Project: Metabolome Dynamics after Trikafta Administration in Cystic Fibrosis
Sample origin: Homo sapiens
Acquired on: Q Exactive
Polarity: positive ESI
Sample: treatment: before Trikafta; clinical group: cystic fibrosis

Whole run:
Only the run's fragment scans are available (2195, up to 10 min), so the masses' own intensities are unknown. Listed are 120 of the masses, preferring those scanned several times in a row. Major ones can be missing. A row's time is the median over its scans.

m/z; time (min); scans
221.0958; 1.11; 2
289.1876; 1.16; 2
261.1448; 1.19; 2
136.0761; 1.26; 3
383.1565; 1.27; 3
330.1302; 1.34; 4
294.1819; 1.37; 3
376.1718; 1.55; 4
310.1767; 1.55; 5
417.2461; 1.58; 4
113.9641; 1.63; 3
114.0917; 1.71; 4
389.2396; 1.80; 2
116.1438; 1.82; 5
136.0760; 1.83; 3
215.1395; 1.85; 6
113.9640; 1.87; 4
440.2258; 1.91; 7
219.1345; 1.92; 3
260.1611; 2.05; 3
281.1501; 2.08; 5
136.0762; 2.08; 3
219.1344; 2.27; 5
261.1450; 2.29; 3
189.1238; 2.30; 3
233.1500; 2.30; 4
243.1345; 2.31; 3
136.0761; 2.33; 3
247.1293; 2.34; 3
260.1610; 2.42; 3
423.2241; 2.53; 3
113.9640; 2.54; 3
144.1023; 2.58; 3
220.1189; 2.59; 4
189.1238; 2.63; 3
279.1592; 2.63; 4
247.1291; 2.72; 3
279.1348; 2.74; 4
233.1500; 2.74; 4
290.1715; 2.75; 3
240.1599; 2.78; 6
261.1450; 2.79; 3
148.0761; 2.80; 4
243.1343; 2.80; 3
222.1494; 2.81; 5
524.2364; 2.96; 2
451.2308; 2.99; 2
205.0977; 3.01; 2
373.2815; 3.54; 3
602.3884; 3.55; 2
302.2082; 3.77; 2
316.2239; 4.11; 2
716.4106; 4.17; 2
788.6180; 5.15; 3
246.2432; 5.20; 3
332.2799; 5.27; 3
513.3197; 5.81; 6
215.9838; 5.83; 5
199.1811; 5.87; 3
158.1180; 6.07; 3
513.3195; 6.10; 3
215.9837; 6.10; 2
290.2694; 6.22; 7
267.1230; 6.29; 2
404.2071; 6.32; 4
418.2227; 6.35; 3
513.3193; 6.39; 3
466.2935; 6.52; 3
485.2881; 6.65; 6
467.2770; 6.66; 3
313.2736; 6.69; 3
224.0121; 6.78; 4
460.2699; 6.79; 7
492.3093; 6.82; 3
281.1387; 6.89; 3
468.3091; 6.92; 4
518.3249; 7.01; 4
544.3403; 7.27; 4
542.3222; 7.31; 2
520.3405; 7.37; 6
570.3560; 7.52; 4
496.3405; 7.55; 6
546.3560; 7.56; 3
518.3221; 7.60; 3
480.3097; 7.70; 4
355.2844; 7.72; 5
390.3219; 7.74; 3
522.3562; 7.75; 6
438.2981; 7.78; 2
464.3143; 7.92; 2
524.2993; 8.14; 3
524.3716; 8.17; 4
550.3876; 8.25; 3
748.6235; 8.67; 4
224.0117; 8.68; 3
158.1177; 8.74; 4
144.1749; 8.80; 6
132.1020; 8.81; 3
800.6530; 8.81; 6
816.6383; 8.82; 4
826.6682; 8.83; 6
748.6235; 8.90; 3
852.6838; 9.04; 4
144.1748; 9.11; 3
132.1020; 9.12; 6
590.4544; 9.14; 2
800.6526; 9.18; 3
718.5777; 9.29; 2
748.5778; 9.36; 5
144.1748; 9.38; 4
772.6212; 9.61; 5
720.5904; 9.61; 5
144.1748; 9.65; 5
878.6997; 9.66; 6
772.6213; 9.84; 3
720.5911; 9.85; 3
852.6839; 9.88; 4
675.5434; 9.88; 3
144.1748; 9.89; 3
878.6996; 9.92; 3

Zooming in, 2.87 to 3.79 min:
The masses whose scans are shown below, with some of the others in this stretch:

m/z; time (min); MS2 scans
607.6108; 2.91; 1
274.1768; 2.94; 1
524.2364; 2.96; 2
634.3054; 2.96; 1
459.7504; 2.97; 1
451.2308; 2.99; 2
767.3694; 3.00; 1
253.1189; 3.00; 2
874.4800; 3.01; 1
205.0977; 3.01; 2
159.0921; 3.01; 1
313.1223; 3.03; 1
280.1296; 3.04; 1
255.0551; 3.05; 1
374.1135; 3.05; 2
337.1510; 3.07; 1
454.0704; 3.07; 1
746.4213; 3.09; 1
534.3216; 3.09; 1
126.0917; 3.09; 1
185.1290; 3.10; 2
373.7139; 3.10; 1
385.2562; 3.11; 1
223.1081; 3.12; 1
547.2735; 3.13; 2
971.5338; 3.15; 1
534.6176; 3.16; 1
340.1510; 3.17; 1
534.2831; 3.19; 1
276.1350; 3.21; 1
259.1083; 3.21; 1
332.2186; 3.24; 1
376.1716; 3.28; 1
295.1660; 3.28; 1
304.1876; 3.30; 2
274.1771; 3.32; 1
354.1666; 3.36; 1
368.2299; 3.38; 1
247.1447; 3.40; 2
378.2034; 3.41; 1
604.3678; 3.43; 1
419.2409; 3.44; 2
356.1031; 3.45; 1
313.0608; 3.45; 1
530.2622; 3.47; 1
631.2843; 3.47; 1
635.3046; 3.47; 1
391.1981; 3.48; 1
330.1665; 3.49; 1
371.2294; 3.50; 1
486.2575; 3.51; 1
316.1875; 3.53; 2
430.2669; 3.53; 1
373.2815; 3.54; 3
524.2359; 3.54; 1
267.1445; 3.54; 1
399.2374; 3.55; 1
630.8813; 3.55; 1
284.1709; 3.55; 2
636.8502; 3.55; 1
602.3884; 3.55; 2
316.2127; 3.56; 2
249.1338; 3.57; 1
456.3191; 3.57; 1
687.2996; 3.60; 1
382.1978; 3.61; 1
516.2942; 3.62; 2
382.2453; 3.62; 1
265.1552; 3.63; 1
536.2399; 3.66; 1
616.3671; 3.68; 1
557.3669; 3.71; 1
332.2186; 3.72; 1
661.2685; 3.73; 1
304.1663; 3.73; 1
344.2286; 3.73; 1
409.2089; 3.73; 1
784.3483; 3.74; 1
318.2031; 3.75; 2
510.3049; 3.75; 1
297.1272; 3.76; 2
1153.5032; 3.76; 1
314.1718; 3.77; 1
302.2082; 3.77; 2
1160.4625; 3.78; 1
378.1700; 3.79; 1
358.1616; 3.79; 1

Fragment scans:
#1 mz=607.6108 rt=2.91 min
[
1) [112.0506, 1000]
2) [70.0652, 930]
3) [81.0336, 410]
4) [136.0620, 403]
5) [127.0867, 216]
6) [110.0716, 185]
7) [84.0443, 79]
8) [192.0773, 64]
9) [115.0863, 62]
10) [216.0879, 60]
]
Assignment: By mass alone: 136.0620 C5H6N5+, 127.0867 C6H11N2O+, 115.0863 C5H11N2O+, 112.0506 C4H6N3O+, 84.0443 C4H6NO+, 81.0336 C5H5O+, 70.0652 C4H8N+.

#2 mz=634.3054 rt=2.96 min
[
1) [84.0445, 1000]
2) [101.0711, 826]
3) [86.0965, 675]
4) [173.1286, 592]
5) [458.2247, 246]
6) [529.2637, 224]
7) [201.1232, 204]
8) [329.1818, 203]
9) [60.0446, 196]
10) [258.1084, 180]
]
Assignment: By mass alone: 173.1286 C8H17N2O2+, 101.0711 C4H9N2O+, 86.0965 C5H12N+, 84.0445 C4H6NO+, 60.0446 C2H6NO+.

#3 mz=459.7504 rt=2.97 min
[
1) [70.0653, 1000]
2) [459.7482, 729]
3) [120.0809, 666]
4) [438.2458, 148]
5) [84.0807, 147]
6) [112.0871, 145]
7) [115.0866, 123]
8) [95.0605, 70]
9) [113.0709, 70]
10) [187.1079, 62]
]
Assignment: By mass alone: 120.0809 C8H10N+, 115.0866 C5H11N2O+, 113.0709 C5H9N2O+, 112.0871 C5H10N3+, 95.0605 C5H7N2+, 84.0807 C5H10N+, 70.0653 C4H8N+.

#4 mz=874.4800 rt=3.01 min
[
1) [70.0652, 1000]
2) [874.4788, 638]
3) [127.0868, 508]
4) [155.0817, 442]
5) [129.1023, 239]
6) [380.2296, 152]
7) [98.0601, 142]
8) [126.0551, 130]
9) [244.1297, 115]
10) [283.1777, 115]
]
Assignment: C40H64N11O11+; most likely C40H63N11O11 as [M+H]+. No structure assigned. Confidence 0.85.
Chance of each structure for C40H63N11O11 [M+H]+: NCCCCC(NC(=O)CNC(=O)C1CCCN1C(=O)C1CCCN1C(=O)C1CCCN1C(=O)C1CCCN1C(=O)CN)C(=O)N1CCCC1C(=O)NC(CCC(N)=O)C(=O)O (in silico) (0.14) | not listed (0.86)
Peaks: 70.0652 C4H8N+ | 98.0601 C5H8NO+ | 126.0551 C6H8NO2+ | 127.0868 C6H11N2O+ | 129.1023 C6H13N2O+ | 155.0817 C7H11N2O2+ | 283.1777 C13H23N4O3+ | 874.4788 precursor

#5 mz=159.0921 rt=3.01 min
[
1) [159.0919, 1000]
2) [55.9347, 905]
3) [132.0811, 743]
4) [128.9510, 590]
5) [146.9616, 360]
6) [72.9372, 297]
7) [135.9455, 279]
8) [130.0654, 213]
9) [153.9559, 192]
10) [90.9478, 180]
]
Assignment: Likely inorganic or metal-containing ion. Confidence 0.80.

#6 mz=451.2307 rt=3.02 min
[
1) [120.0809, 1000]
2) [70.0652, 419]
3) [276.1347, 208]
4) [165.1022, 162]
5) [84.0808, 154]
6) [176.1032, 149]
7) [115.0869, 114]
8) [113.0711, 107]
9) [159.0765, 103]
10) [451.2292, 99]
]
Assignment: C20H31N6O6+; most likely C20H30N6O6 as [M+H]+. No structure assigned. Confidence 0.98.
Chance of each structure for C20H30N6O6 [M+H]+: NC(=O)CCC(NC(=O)C(N)Cc1ccccc1)C(=O)NC(CCCNC(N)=O)C(=O)O (in silico) (0.21) | not listed (0.79)
Peaks: 70.0652 C4H8N+ | 84.0808 C5H10N+ | 113.0711 C5H9N2O+ | 115.0869 C5H11N2O+ | 120.0809 C8H10N+ | 159.0765 C6H11N2O3+ | 165.1022 C9H13N2O+ | 176.1032 C6H14N3O3+ | 276.1347 C14H18N3O3+ (C6H13N3O3 lost) | 451.2292 precursor

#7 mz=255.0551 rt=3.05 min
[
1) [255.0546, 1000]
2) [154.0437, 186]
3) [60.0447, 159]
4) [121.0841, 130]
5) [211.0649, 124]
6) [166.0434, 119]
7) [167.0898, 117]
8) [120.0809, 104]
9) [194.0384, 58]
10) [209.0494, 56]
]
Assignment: Tentative composition C9H11N4O3S+. Confidence 0.54.
Chance of each structure for C9H10N4O3S [M+H]+: Nc1nc(C2=CCCC2ON=CC(=O)O)ns1 (0.07) | O=C(O)Cc1csc(NCCc2ncon2)n1 (0.05) | CSc1nc(N)nc2c1C(=O)N(C(=O)O)CC2 (0.05) | not listed (0.83)
Peaks: 60.0447 C2H6NO+ (C7H5N3O2S lost) | 120.0809 C8H10N+ (CHN3O3S lost) | 154.0437 C6H8N3S+ (C3H3NO3 lost) | 166.0434 C7H8N3S+ (C2H3NO3 lost) | 194.0384 C8H8N3OS+ (CH3NO2 lost) | 209.0494 C8H9N4OS+ (CH2O2 lost) | 211.0649 C8H11N4OS+ (CO2 lost) | 255.0546 precursor

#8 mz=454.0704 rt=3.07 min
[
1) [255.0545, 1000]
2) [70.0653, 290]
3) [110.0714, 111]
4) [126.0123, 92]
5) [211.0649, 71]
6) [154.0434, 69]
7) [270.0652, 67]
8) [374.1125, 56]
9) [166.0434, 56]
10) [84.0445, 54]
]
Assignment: Tentative composition C13H20N5O9S2+. Confidence 0.61.
Chance of each structure for C13H19N5O9S2 [M+H]+: SQ 26, CC(NS(=O)(=O)O)C(NC(=O)C(=NOC(C)(C)C(=O)O)c1csc(N)n1)C(=O)O (0.49) | not listed (0.51)
Peaks: 70.0653 C4H8N+ | 84.0445 C4H6NO+ | 110.0714 C5H8N3+ | 126.0123 C4H4N3S+ | 154.0434 C6H8N3S+ | 166.0434 C7H8N3S+ | 211.0649 C8H11N4OS+ | 374.1125 C13H20N5O6S+ (SO3 lost)

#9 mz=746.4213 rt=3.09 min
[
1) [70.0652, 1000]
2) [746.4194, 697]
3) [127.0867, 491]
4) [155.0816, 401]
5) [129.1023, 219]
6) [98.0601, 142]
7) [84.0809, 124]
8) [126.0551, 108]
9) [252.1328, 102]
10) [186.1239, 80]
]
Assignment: C35H56N9O9+; most likely C35H55N9O9 as [M+H]+. No structure assigned. Confidence 0.98.
Chance of each structure for C35H55N9O9 [M+H]+: NCCCCC(NC(=O)CNC(=O)C1CCCN1C(=O)C1CCCN1C(=O)C1CCCN1C(=O)C1CCCN1C(=O)CN)C(=O)N1CCCC1C(=O)O (in silico) (0.15) | not listed (0.85)
Peaks: 70.0652 C4H8N+ | 84.0809 C5H10N+ | 98.0601 C5H8NO+ | 126.0551 C6H8NO2+ | 127.0867 C6H11N2O+ | 129.1023 C6H13N2O+ | 155.0816 C7H11N2O2+ | 186.1239 C8H16N3O2+ | 746.4194 precursor

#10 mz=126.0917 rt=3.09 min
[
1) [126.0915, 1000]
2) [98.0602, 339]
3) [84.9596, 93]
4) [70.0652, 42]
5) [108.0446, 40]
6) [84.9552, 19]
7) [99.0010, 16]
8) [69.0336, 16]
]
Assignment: Ion formula C7H12NO+; adduct and structure open. Possibly formed in the source. Confidence 1.00.
Peaks: 69.0336 C4H5O+ (C3H7N lost) | 70.0652 C4H8N+ (C3H4O lost) | 98.0602 C5H8NO+ (C2H4 lost) | 126.0915 precursor

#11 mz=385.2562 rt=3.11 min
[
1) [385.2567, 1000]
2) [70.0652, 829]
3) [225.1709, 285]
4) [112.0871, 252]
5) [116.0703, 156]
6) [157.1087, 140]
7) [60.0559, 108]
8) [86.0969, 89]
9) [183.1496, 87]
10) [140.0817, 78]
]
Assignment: C17H33N6O4+; most likely C17H32N6O4 as [M+H]+. No structure assigned. Confidence 0.95.
Chance of each structure for C17H32N6O4 [M+H]+: Arg-Ile-Pro, CCC(C)C(NC(=O)C(N)CCCN=C(N)N)C(=O)N1CCCC1C(=O)O (0.11) | not listed (0.89)
Peaks: 70.0652 C4H8N+ | 86.0969 C5H12N+ | 112.0871 C5H10N3+ | 116.0703 C5H10NO2+ | 140.0817 C6H10N3O+ | 157.1087 C6H13N4O+ | 183.1496 C10H19N2O+ | 225.1709 C11H21N4O+ (C6H12N2O3 lost) | 385.2567 precursor

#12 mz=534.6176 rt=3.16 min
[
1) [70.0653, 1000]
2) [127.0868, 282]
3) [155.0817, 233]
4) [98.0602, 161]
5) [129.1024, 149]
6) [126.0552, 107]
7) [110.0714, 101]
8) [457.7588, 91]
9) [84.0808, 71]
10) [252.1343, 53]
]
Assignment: By mass alone: 155.0817 C7H11N2O2+, 129.1024 C6H13N2O+, 127.0868 C6H11N2O+, 126.0552 C6H8NO2+, 110.0714 C5H8N3+, 98.0602 C5H8NO+, 84.0808 C5H10N+, 70.0653 C4H8N+.

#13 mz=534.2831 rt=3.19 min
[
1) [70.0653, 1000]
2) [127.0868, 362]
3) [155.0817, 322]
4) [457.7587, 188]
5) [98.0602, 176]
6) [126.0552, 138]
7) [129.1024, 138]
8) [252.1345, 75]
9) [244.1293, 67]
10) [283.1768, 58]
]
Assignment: By mass alone: 155.0817 C7H11N2O2+, 129.1024 C6H13N2O+, 127.0868 C6H11N2O+, 126.0552 C6H8NO2+, 98.0602 C5H8NO+, 70.0653 C4H8N+.

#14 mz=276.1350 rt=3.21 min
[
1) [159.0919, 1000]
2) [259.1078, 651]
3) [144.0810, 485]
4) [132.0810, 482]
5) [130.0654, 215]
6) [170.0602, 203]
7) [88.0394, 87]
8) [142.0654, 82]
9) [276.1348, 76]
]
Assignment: [M+H]+ of C14H17N3O3; probably tryptophylalanine, CC(NC(=O)C(N)Cc1c[nH]c2ccccc12)C(=O)O or a near isomer. Confidence 0.75. Likely class: Carboxylic acids and derivatives.
Peaks: 88.0394 C3H6NO2+ (C11H12N2O lost) | 130.0654 C9H8N+ (C5H10N2O3 lost) | 132.0810 C9H10N+ (C5H8N2O3 lost) | 142.0654 C10H8N+ (C4H10N2O3 lost) | 144.0810 C10H10N+ (C4H8N2O3 lost) | 159.0919 C10H11N2+ (C4H7NO3 lost) | 170.0602 C11H8NO+ (C3H10N2O2 lost) | 259.1078 C14H15N2O3+ (NH3 lost) | 276.1348 precursor

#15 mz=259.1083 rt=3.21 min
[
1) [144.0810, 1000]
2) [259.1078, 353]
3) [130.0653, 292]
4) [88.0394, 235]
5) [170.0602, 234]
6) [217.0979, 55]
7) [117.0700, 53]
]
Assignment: Comes out with scan 14, and the two masses fit one molecule, C14H17N3O3, as [M+H]+ there and [M+H-NH3]+ here. That would make the ion C14H15N2O3+.
Peaks: 88.0394 C3H6NO2+ (C11H9NO lost) | 117.0700 C9H9+ (C5H6N2O3 lost) | 130.0653 C9H8N+ (C5H7NO3 lost) | 144.0810 C10H10N+ (C4H5NO3 lost) | 170.0602 C11H8NO+ (C3H7NO2 lost) | 217.0979 C12H13N2O2+ (C2H2O lost) | 259.1078 precursor

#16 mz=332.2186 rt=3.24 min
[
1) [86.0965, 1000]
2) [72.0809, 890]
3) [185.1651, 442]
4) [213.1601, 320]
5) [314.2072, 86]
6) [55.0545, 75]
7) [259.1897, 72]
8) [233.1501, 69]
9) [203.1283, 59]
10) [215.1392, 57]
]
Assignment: C15H30N3O5+; most likely C15H29N3O5 as [M+H]+. No structure assigned. Confidence 0.98.
Chance of each structure for C15H29N3O5 [M+H]+: Leu-Val-Thr, CC(C)CC(N)C(=O)NC(C(=O)NC(C(=O)O)C(C)O)C(C)C (0.12) | Ile-Val-Thr, CCC(C)C(N)C(=O)NC(C(=O)NC(C(=O)O)C(C)O)C(C)C (0.08) | not listed (0.80)
Peaks: 55.0545 C4H7+ | 72.0809 C4H10N+ | 86.0965 C5H12N+ | 185.1651 C10H21N2O+ (C5H9NO4 lost) | 203.1283 C10H19O4+ (C5H11N3O lost) | 213.1601 C11H21N2O2+ (C4H9NO3 lost) | 215.1392 C10H19N2O3+ (C5H11NO2 lost) | 233.1501 C10H21N2O4+ (C5H9NO lost) | 314.2072 C15H28N3O4+ (H2O lost)

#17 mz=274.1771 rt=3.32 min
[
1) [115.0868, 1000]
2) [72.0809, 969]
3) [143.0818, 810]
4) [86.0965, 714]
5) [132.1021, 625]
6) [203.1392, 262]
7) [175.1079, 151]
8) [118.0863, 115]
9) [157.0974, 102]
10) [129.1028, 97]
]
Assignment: C12H24N3O4+; most likely C12H23N3O4 as [M+H]+. No structure assigned. Confidence 0.99.
Peaks: 72.0809 C4H10N+ | 86.0965 C5H12N+ (C7H12N2O4 lost) | 115.0868 C5H11N2O+ (C7H13NO3 lost) | 118.0863 C5H12NO2+ (C7H12N2O2 lost) | 129.1028 C6H13N2O+ (C6H11NO3 lost) | 132.1021 C6H14NO2+ (C6H10N2O2 lost) | 143.0818 C6H11N2O2+ (C6H13NO2 lost) | 157.0974 C7H13N2O2+ (C5H11NO2 lost) | 175.1079 C7H15N2O3+ (C5H9NO lost) | 203.1392 C9H19N2O3+ (C3H5NO lost)

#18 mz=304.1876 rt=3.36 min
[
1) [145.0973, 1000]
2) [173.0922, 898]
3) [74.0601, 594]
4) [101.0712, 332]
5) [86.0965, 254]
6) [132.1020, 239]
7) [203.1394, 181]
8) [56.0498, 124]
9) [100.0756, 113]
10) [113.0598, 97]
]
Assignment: C13H26N3O5+; most likely C13H25N3O5 as [M+H]+. No structure assigned. Confidence 0.98.
Chance of each structure for C13H25N3O5 [M+H]+: Thr-Ala-Ile, CCC(C)C(NC(=O)C(C)NC(=O)C(N)C(C)O)C(=O)O (0.26) | Thr-Ala-Leu, CC(C)CC(NC(=O)C(C)NC(=O)C(N)C(C)O)C(=O)O (0.09) | not listed (0.65)
Peaks: 56.0498 C3H6N+ | 74.0601 C3H8NO+ | 86.0965 C5H12N+ | 100.0756 C5H10NO+ | 101.0712 C4H9N2O+ | 113.0598 C6H9O2+ (C7H17N3O3 lost) | 132.1020 C6H14NO2+ (C7H12N2O3 lost) | 145.0973 C6H13N2O2+ (C7H13NO3 lost) | 173.0922 C7H13N2O3+ (C6H13NO2 lost) | 203.1394 C9H19N2O3+ (C4H7NO2 lost)

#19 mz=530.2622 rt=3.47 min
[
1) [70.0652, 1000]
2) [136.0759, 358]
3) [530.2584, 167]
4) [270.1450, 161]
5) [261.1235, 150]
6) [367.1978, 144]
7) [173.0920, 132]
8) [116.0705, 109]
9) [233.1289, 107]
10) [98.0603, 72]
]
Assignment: C26H36N5O7+; most likely C26H35N5O7 as [M+H]+. No structure assigned. Confidence 0.99.
Chance of each structure for C26H35N5O7 [M+H]+: NC(Cc1ccc(O)cc1)C(=O)N1CCCC1C(=O)N1CCCC1C(=O)NCC(=O)N1CCCC1C(=O)O (in silico) (0.19) | not listed (0.81)
Peaks: 70.0652 C4H8N+ | 98.0603 C5H8NO+ | 116.0705 C5H10NO2+ | 136.0759 C8H10NO+ | 173.0920 C7H13N2O3+ | 233.1289 C13H17N2O2+ | 261.1235 C14H17N2O3+ | 270.1450 C12H20N3O4+ | 367.1978 C17H27N4O5+ (C9H9NO2 lost) | 530.2584 precursor

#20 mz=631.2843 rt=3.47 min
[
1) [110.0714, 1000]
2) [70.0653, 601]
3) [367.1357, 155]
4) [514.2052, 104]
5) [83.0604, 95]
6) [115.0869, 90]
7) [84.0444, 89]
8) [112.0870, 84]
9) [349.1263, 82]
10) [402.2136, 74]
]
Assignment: C28H39N8O9+; most likely C28H38N8O9 as [M+H]+. No structure assigned. Confidence 0.98.
Chance of each structure for C28H38N8O9 [M+H]+: CC(C)C(NC(=O)C(Cc1ccccc1)NC(=O)C(Cc1cnc[nH]1)NC(=O)C(CC(=O)O)NC(=O)C(N)CC(N)=O)C(=O)O (in silico) (0.21) | not listed (0.79)
Peaks: 70.0653 C4H8N+ | 83.0604 C4H7N2+ | 84.0444 C4H6NO+ | 110.0714 C5H8N3+ | 112.0870 C5H10N3+ | 115.0869 C5H11N2O+ | 349.1263 C14H17N6O5+ | 367.1357 C14H19N6O6+ | 514.2052 C23H28N7O7+ (C5H11NO2 lost)

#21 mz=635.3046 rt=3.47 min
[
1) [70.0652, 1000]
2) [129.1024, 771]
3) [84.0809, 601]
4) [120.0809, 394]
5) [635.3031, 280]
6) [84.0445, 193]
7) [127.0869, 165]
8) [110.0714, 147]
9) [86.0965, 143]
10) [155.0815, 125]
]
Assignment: C29H43N6O10+; most likely C29H42N6O10 as [M+H]+. No structure assigned. Confidence 0.92. Likely class: Polypeptides.
Chance of each structure for C29H42N6O10 [M+H]+: NCCCCC(NC(=O)C(Cc1ccccc1)NC(=O)C(CCC(=O)O)NC(=O)C(N)CC(=O)O)C(=O)N1CCCC1C(=O)O (in silico) (0.20) | not listed (0.80)
Peaks: 70.0652 C4H8N+ | 84.0445 C4H6NO+ | 84.0809 C5H10N+ | 86.0965 C5H12N+ | 110.0714 C5H8N3+ | 120.0809 C8H10N+ | 127.0869 C6H11N2O+ | 129.1024 C6H13N2O+ | 155.0815 C7H11N2O2+ | 635.3031 precursor

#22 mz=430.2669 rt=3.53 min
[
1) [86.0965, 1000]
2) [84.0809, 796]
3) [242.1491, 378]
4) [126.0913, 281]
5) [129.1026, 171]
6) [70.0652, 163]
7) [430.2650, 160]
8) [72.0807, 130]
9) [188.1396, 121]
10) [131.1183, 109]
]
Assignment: C19H36N5O6+; most likely C19H35N5O6 as [M+H]+. No structure assigned. This scan alone may not settle the call. Confidence 0.91.
Peaks: 70.0652 C4H8N+ | 72.0807 C4H10N+ | 84.0809 C5H10N+ | 86.0965 C5H12N+ | 126.0913 C7H12NO+ | 129.1026 C6H13N2O+ | 131.1183 C6H15N2O+ | 188.1396 C8H18N3O2+ | 242.1491 C11H20N3O3+ (C8H16N2O3 lost) | 430.2650 precursor

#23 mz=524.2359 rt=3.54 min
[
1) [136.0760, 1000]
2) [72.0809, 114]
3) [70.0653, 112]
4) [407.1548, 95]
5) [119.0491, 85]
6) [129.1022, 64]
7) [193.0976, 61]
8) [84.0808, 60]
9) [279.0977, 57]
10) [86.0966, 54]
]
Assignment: Tentative composition C23H34N5O9+. Confidence 0.76.
Peaks: 70.0653 C4H8N+ | 72.0809 C4H10N+ | 84.0808 C5H10N+ | 86.0966 C5H12N+ | 119.0491 C8H7O+ | 129.1022 C6H13N2O+ | 136.0760 C8H10NO+ | 193.0976 C10H13N2O2+ | 279.0977 C13H15N2O5+ | 407.1548 C18H23N4O7+ (C5H11NO2 lost)

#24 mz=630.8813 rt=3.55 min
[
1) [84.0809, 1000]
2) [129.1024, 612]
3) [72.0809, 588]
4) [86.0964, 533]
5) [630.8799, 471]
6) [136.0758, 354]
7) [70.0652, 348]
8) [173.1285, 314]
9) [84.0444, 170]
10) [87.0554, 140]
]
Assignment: By mass alone: 136.0758 C8H10NO+, 129.1024 C6H13N2O+, 87.0554 C3H7N2O+, 86.0964 C5H12N+, 84.0809 C5H10N+, 84.0444 C4H6NO+, 72.0809 C4H10N+, 70.0652 C4H8N+.

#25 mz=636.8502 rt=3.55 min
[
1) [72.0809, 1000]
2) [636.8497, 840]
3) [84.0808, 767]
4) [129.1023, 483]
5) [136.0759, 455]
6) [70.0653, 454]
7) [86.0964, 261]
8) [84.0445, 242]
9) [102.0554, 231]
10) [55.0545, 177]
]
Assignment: By mass alone: 136.0759 C8H10NO+, 129.1023 C6H13N2O+, 102.0554 C4H8NO2+, 86.0964 C5H12N+, 84.0808 C5H10N+, 84.0445 C4H6NO+, 72.0809 C4H10N+, 70.0653 C4H8N+, 55.0545 C4H7+.

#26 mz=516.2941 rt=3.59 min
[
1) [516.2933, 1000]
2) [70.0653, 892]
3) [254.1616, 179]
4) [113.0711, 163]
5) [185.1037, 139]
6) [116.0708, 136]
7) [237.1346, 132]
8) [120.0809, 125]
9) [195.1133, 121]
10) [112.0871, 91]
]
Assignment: C25H38N7O5+; most likely C25H37N7O5 as [M+H]+. No structure assigned. Confidence 0.99.
Chance of each structure for C25H37N7O5 [M+H]+: N=C(N)NCCCC(NC(=O)C1CCCN1)C(=O)NC(Cc1ccccc1)C(=O)N1CCCC1C(=O)O (in silico) (0.21) | not listed (0.79)
Peaks: 70.0653 C4H8N+ | 112.0871 C5H10N3+ | 113.0711 C5H9N2O+ | 116.0708 C5H10NO2+ | 120.0809 C8H10N+ | 185.1037 C7H13N4O2+ | 195.1133 C10H15N2O2+ | 237.1346 C11H17N4O2+ | 254.1616 C11H20N5O2+ | 516.2933 precursor

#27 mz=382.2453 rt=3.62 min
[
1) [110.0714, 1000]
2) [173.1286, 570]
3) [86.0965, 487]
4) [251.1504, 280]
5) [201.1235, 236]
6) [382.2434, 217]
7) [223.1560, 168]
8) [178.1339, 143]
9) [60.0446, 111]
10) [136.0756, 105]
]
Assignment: [M+H]+ of C18H31N5O4; a weak lead is CCC(C)C(NC(=O)C(NC(=O)C(N)Cc1cnc[nH]1)C(C)CC)C(=O)O or something close to it. Confidence 0.52.
Chance of each structure for C18H31N5O4 [M+H]+: CCC(C)C(NC(=O)C(NC(=O)C(N)Cc1cnc[nH]1)C(C)CC)C(=O)O (0.06) | CC(C)CC(NC(=O)C(CC(C)C)NC(=O)C(N)Cc1cnc[nH]1)C(=O)O (0.05) | CCC(C)C(NC(=O)C(CC(C)C)NC(=O)C(N)Cc1cnc[nH]1)C(=O)O (0.04) | CCC(C)C(NC(=O)C(N)Cc1cnc[nH]1)C(=O)NC(CC(C)C)C(=O)O (0.04) | not listed (0.81)
Peaks: 60.0446 C2H6NO+ | 86.0965 C5H12N+ | 110.0714 C5H8N3+ | 136.0756 C8H10NO+ | 173.1286 C8H17N2O2+ | 178.1339 C10H16N3+ | 201.1235 C9H17N2O3+ (C9H15N3O lost) | 223.1560 C11H19N4O+ (C7H13NO3 lost) | 251.1504 C12H19N4O2+ (C6H13NO2 lost) | 382.2434 precursor

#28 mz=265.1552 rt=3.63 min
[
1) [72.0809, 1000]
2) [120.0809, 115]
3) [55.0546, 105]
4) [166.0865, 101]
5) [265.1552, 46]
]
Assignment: [M+H]+ of C14H20N2O3; probably Valylphenylalanine, CC(C)C(N)C(=O)NC(Cc1ccccc1)C(=O)O or a near isomer. Confidence 0.77.
Peaks: 55.0546 C4H7+ | 72.0809 C4H10N+ (C10H11NO3 lost) | 120.0809 C8H10N+ (C6H11NO3 lost) | 166.0865 C9H12NO2+ (C5H9NO lost) | 265.1552 precursor

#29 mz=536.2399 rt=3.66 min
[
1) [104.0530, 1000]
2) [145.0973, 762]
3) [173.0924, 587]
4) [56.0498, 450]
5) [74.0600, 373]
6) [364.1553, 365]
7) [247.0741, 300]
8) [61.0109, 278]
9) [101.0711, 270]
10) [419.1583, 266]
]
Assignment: C21H38N5O9S+; most likely C21H37N5O9S as [M+H]+. No structure assigned. Confidence 0.99. Likely class: Carboxylic acids and derivatives.
Chance of each structure for C21H37N5O9S [M+H]+: CSCCC(NC(=O)C(C)NC(=O)C(N)C(C)O)C(=O)NC(CC(=O)O)C(=O)NC(C(=O)O)C(C)C (in silico) (0.15) | not listed (0.85)
Peaks: 56.0498 C3H6N+ | 61.0109 C2H5S+ | 74.0600 C3H8NO+ | 101.0711 C4H9N2O+ | 104.0530 C4H10NS+ | 145.0973 C6H13N2O2+ | 173.0924 C7H13N2O3+ | 419.1583 C16H27N4O7S+ (C5H11NO2 lost)

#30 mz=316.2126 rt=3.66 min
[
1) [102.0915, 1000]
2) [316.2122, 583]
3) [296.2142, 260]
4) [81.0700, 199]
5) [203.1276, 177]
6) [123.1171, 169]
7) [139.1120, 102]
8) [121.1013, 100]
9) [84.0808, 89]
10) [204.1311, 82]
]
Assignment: C16H30NO5+; most likely C16H29NO5 as [M+H]+. No structure assigned. Confidence 0.83.
Peaks: 81.0700 C6H9+ | 84.0808 C5H10N+ | 102.0915 C5H12NO+ | 121.1013 C9H13+ (C7H17NO5 lost) | 123.1171 C9H15+ (C7H15NO5 lost) | 139.1120 C9H15O+ (C7H15NO4 lost) | 203.1276 C10H19O4+ (C6H11NO lost) | 316.2122 precursor

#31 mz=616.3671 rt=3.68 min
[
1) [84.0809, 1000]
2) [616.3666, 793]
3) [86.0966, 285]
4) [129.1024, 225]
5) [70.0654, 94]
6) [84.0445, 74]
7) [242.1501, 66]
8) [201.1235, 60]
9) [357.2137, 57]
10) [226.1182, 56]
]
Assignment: Tentative composition C27H50N7O9+. Confidence 0.59.
Peaks: 70.0654 C4H8N+ | 84.0445 C4H6NO+ | 84.0809 C5H10N+ | 86.0966 C5H12N+ | 129.1024 C6H13N2O+ | 201.1235 C9H17N2O3+ | 226.1182 C10H16N3O3+ | 242.1501 C11H20N3O3+ | 616.3666 precursor

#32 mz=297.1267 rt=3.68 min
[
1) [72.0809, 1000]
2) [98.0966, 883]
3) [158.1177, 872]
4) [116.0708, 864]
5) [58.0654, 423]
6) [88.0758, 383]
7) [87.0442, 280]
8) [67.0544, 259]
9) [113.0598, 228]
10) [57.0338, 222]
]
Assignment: [M+H]+ of C14H20N2O3S; probably H-Met-Phe-OH, CSCCC(N)C(=O)NC(Cc1ccccc1)C(=O)O or a near isomer. This scan alone may not settle the call. Confidence 0.82.
Peaks: 57.0338 C3H5O+ | 58.0654 C3H8N+ | 67.0544 C5H7+ | 72.0809 C4H10N+ | 87.0442 C4H7O2+ | 88.0758 C4H10NO+ | 98.0966 C6H12N+ (C8H9NO3S lost) | 113.0598 C6H9O2+ (C8H12N2OS lost) | 116.0708 C5H10NO2+ (C9H11NOS lost) | 158.1177 C8H16NO2+ (C6H5NOS lost)

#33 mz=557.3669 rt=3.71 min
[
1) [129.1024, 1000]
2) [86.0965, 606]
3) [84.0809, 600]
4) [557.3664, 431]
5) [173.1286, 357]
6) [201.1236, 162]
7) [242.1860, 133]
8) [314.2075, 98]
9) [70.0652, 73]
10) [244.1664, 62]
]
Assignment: C26H49N6O7+; most likely C26H48N6O7 as [M+H]+. No structure assigned. Confidence 0.96.
Peaks: 70.0652 C4H8N+ | 84.0809 C5H10N+ | 86.0965 C5H12N+ | 129.1024 C6H13N2O+ | 173.1286 C8H17N2O2+ | 201.1236 C9H17N2O3+ | 242.1860 C12H24N3O2+ | 244.1664 C11H22N3O3+ | 314.2075 C15H28N3O4+ | 557.3664 precursor

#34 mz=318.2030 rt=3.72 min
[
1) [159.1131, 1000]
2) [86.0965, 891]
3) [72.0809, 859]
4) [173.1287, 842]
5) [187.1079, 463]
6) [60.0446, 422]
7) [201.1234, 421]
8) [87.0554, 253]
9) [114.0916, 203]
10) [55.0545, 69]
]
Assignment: C14H28N3O5+; most likely C14H27N3O5 as [M+H]+. No structure assigned. Confidence 0.99.
Chance of each structure for C14H27N3O5 [M+H]+: Ser-Val-Ile, CCC(C)C(NC(=O)C(NC(=O)C(N)CO)C(C)C)C(=O)O (0.20) | Ser-Val-Leu, CC(C)CC(NC(=O)C(NC(=O)C(N)CO)C(C)C)C(=O)O (0.15) | Ser-Leu-Val, CC(C)CC(NC(=O)C(N)CO)C(=O)NC(C(=O)O)C(C)C (0.07) | not listed (0.58)
Peaks: 55.0545 C4H7+ | 60.0446 C2H6NO+ | 72.0809 C4H10N+ | 86.0965 C5H12N+ | 87.0554 C3H7N2O+ | 114.0916 C6H12NO+ | 159.1131 C7H15N2O2+ (C7H13NO3 lost) | 173.1287 C8H17N2O2+ (C6H11NO3 lost) | 187.1079 C8H15N2O3+ (C6H13NO2 lost) | 201.1234 C9H17N2O3+ (C5H11NO2 lost)

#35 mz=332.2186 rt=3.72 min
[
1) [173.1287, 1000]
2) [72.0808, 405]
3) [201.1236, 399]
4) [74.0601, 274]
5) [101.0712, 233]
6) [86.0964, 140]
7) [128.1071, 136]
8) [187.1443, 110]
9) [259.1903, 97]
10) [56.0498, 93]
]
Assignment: C15H30N3O5+; most likely C15H29N3O5 as [M+H]+. No structure assigned. Confidence 0.96.
Chance of each structure for C15H29N3O5 [M+H]+: Thr-Val-Leu, CC(C)CC(NC(=O)C(NC(=O)C(N)C(C)O)C(C)C)C(=O)O (0.20) | Thr-Val-Ile, CCC(C)C(NC(=O)C(NC(=O)C(N)C(C)O)C(C)C)C(=O)O (0.14) | not listed (0.66)
Peaks: 56.0498 C3H6N+ | 72.0808 C4H10N+ | 74.0601 C3H8NO+ | 86.0964 C5H12N+ | 101.0712 C4H9N2O+ | 128.1071 C7H14NO+ | 173.1287 C8H17N2O2+ (C7H13NO3 lost) | 187.1443 C9H19N2O2+ (C6H11NO3 lost) | 201.1236 C9H17N2O3+ (C6H13NO2 lost) | 259.1903 C14H27O4+ (CH3N3O lost)

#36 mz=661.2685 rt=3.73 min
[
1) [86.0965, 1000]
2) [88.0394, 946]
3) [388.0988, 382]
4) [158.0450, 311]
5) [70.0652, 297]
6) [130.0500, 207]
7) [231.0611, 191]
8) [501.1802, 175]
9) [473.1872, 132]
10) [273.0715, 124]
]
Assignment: C26H41N6O14+; most likely C26H40N6O14 as [M+H]+. No structure assigned. Confidence 0.91.
Chance of each structure for C26H40N6O14 [M+H]+: CCC(C)C(NC(=O)C(CC(=O)O)NC(=O)C(CC(=O)O)NC(=O)C(CC(=O)O)NC(C)=O)C(=O)NC(C)C(=O)NC(C)C(=O)O (in silico) (0.20) | not listed (0.80)
Peaks: 70.0652 C4H8N+ | 86.0965 C5H12N+ | 88.0394 C3H6NO2+ | 130.0500 C5H8NO3+ | 158.0450 C6H8NO4+ | 231.0611 C8H11N2O6+ | 273.0715 C10H13N2O7+ | 388.0988 C14H18N3O10+ | 501.1802 C15H29N6O13+ (C11H12O lost)

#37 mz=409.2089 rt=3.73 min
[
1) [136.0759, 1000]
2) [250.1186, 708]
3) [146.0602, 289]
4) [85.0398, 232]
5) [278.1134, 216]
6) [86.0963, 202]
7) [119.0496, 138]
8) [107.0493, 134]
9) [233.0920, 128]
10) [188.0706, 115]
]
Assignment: C19H29N4O6+; most likely C19H28N4O6 as [M+H]+. No structure assigned. Confidence 0.98.
Chance of each structure for C19H28N4O6 [M+H]+: Asn-Tyr-Leu, CC(C)CC(NC(=O)C(Cc1ccc(O)cc1)NC(=O)C(N)CC(N)=O)C(=O)O (0.07) | Asn-Tyr-Ile, CCC(C)C(NC(=O)C(Cc1ccc(O)cc1)NC(=O)C(N)CC(N)=O)C(=O)O (0.04) | not listed (0.89)
Peaks: 85.0398 C3H5N2O+ | 86.0963 C5H12N+ | 107.0493 C7H7O+ | 119.0496 C8H7O+ | 136.0759 C8H10NO+ | 146.0602 C9H8NO+ | 188.0706 C11H10NO2+ | 233.0920 C12H13N2O3+ (C7H16N2O3 lost) | 250.1186 C12H16N3O3+ (C7H13NO3 lost) | 278.1134 C13H16N3O4+ (C6H13NO2 lost)

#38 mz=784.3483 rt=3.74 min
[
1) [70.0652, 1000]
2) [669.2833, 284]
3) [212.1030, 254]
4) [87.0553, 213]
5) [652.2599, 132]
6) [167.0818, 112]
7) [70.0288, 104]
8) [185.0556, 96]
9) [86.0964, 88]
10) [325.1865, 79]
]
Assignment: By mass alone: 167.0818 C8H11N2O2+, 87.0553 C3H7N2O+, 86.0964 C5H12N+, 70.0652 C4H8N+, 70.0288 C3H4NO+.

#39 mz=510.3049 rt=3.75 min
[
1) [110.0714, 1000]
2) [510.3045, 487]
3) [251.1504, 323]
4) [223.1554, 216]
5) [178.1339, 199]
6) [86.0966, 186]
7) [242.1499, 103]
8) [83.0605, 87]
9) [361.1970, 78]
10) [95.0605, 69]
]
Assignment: C23H40N7O6+; most likely C23H39N7O6 as [M+H]+. No structure assigned. Confidence 0.74.
Peaks: 83.0605 C4H7N2+ | 86.0966 C5H12N+ | 95.0605 C5H7N2+ | 110.0714 C5H8N3+ | 178.1339 C10H16N3+ | 223.1554 C11H19N4O+ | 242.1499 C11H20N3O3+ | 361.1970 C17H25N6O3+ (C6H15NO3 lost) | 510.3045 precursor

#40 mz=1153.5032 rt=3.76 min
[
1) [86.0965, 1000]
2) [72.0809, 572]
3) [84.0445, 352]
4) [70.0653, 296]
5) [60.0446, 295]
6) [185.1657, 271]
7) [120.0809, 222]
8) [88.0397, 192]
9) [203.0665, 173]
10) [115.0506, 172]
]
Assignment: Tentative composition C48H73N12O21+. Confidence 0.66.
Peaks: 60.0446 C2H6NO+ | 70.0653 C4H8N+ | 72.0809 C4H10N+ | 84.0445 C4H6NO+ | 86.0965 C5H12N+ | 88.0397 C3H6NO2+ | 115.0506 C4H7N2O2+ | 120.0809 C8H10N+ | 185.1657 C10H21N2O+ | 203.0665 C7H11N2O5+

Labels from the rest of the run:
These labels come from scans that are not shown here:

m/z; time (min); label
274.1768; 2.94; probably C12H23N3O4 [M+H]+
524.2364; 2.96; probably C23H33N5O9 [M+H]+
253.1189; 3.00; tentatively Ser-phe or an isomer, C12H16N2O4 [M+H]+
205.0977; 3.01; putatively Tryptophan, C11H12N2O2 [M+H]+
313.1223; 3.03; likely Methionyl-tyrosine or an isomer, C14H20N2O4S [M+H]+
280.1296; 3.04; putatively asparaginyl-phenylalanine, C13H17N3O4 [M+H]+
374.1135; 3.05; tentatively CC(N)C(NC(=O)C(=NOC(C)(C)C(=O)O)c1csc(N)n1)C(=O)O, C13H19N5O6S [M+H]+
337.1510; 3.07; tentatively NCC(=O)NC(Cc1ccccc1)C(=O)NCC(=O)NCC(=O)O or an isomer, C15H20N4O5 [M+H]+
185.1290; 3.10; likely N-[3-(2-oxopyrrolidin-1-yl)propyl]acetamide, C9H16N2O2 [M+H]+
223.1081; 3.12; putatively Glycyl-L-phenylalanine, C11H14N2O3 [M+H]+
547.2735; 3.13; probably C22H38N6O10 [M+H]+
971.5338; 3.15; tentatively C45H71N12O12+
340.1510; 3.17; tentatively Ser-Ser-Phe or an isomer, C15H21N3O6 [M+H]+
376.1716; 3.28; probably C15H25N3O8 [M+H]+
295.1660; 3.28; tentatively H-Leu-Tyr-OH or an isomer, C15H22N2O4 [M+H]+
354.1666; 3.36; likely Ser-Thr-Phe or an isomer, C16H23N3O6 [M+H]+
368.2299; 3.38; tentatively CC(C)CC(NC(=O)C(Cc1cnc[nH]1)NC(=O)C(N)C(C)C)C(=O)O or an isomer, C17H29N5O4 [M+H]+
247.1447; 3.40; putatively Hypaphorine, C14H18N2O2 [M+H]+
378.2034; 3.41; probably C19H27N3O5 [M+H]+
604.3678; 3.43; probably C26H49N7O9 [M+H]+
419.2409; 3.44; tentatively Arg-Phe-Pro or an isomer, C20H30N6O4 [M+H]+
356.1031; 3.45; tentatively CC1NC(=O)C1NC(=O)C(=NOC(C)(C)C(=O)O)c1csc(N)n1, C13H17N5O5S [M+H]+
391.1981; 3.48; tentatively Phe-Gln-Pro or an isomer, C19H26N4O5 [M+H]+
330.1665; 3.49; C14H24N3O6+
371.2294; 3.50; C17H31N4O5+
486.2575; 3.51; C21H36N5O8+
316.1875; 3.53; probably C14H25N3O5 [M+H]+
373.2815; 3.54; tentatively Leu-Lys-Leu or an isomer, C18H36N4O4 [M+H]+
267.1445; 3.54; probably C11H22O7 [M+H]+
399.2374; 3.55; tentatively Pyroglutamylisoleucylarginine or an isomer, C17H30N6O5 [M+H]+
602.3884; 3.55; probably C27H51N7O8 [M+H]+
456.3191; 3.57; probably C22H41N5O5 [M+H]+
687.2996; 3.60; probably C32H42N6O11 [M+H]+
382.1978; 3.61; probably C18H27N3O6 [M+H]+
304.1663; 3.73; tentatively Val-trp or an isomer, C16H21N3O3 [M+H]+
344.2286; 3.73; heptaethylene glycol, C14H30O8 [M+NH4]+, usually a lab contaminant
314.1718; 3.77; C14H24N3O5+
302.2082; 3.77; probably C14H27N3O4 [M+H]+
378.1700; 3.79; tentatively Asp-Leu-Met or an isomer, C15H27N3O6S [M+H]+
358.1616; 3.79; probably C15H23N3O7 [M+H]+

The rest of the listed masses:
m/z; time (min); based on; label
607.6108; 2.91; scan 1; no label
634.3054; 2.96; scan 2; no label
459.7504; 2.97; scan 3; no label
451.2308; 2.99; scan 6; probably C20H30N6O6 [M+H]+
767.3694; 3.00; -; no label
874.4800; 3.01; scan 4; probably C40H63N11O11 [M+H]+
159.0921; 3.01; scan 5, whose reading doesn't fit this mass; no label
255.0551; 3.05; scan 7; tentatively C9H11N4O3S+
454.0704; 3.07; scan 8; tentatively C13H20N5O9S2+
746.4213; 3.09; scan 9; probably C35H55N9O9 [M+H]+
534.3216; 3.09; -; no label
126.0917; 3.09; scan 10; C7H12NO+
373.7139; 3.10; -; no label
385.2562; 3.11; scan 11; probably C17H32N6O4 [M+H]+
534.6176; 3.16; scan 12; no label
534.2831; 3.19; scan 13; no label
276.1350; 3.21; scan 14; likely tryptophylalanine or an isomer, C14H17N3O3 [M+H]+
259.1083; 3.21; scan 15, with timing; probably [M+H-NH3]+ of the molecule that gives 276.1350 (likely tryptophylalanine or an isomer)
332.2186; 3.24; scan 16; probably C15H29N3O5 [M+H]+
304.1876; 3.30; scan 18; probably C13H25N3O5 [M+H]+
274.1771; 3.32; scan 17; probably C12H23N3O4 [M+H]+
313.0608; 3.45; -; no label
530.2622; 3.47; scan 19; probably C26H35N5O7 [M+H]+
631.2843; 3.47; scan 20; probably C28H38N8O9 [M+H]+
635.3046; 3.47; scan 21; probably C29H42N6O10 [M+H]+
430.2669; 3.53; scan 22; probably C19H35N5O6 [M+H]+
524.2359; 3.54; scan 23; tentatively C23H34N5O9+
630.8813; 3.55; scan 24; no label
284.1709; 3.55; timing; probably [M+NH4]+ of the molecule that gives 267.1445 (C11H22O7)
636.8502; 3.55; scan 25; no label
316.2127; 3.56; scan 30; probably C16H29NO5 [M+H]+
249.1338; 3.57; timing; probably [M+H-H2O]+ of the molecule that gives 267.1445 (C11H22O7)
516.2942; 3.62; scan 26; probably C25H37N7O5 [M+H]+
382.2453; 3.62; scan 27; tentatively CCC(C)C(NC(=O)C(NC(=O)C(N)Cc1cnc[nH]1)C(C)CC)C(=O)O or an isomer, C18H31N5O4 [M+H]+
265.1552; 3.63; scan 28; likely Valylphenylalanine or an isomer, C14H20N2O3 [M+H]+
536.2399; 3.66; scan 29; probably C21H37N5O9S [M+H]+
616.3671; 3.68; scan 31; tentatively C27H50N7O9+
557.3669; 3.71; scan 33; probably C26H48N6O7 [M+H]+
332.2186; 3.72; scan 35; probably C15H29N3O5 [M+H]+
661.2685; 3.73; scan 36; probably C26H40N6O14 [M+H]+
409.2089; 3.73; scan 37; probably C19H28N4O6 [M+H]+
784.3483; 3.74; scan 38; no label
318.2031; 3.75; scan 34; probably C14H27N3O5 [M+H]+
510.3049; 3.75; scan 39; probably C23H39N7O6 [M+H]+
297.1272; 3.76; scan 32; likely H-Met-Phe-OH or an isomer, C14H20N2O3S [M+H]+
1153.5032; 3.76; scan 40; tentatively C48H73N12O21+
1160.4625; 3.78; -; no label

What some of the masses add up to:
- At 3.21 min, 2 masses probably come from one molecule, likely tryptophylalanine or an isomer (C14H17N3O3): 276.1350 [M+H]+ and 259.1083 [M+H-NH3]+.
- At 3.54 min, 3 masses probably come from one molecule, C11H22O7: 267.1445 [M+H]+, 284.1709 [M+NH4]+ and 249.1338 [M+H-H2O]+.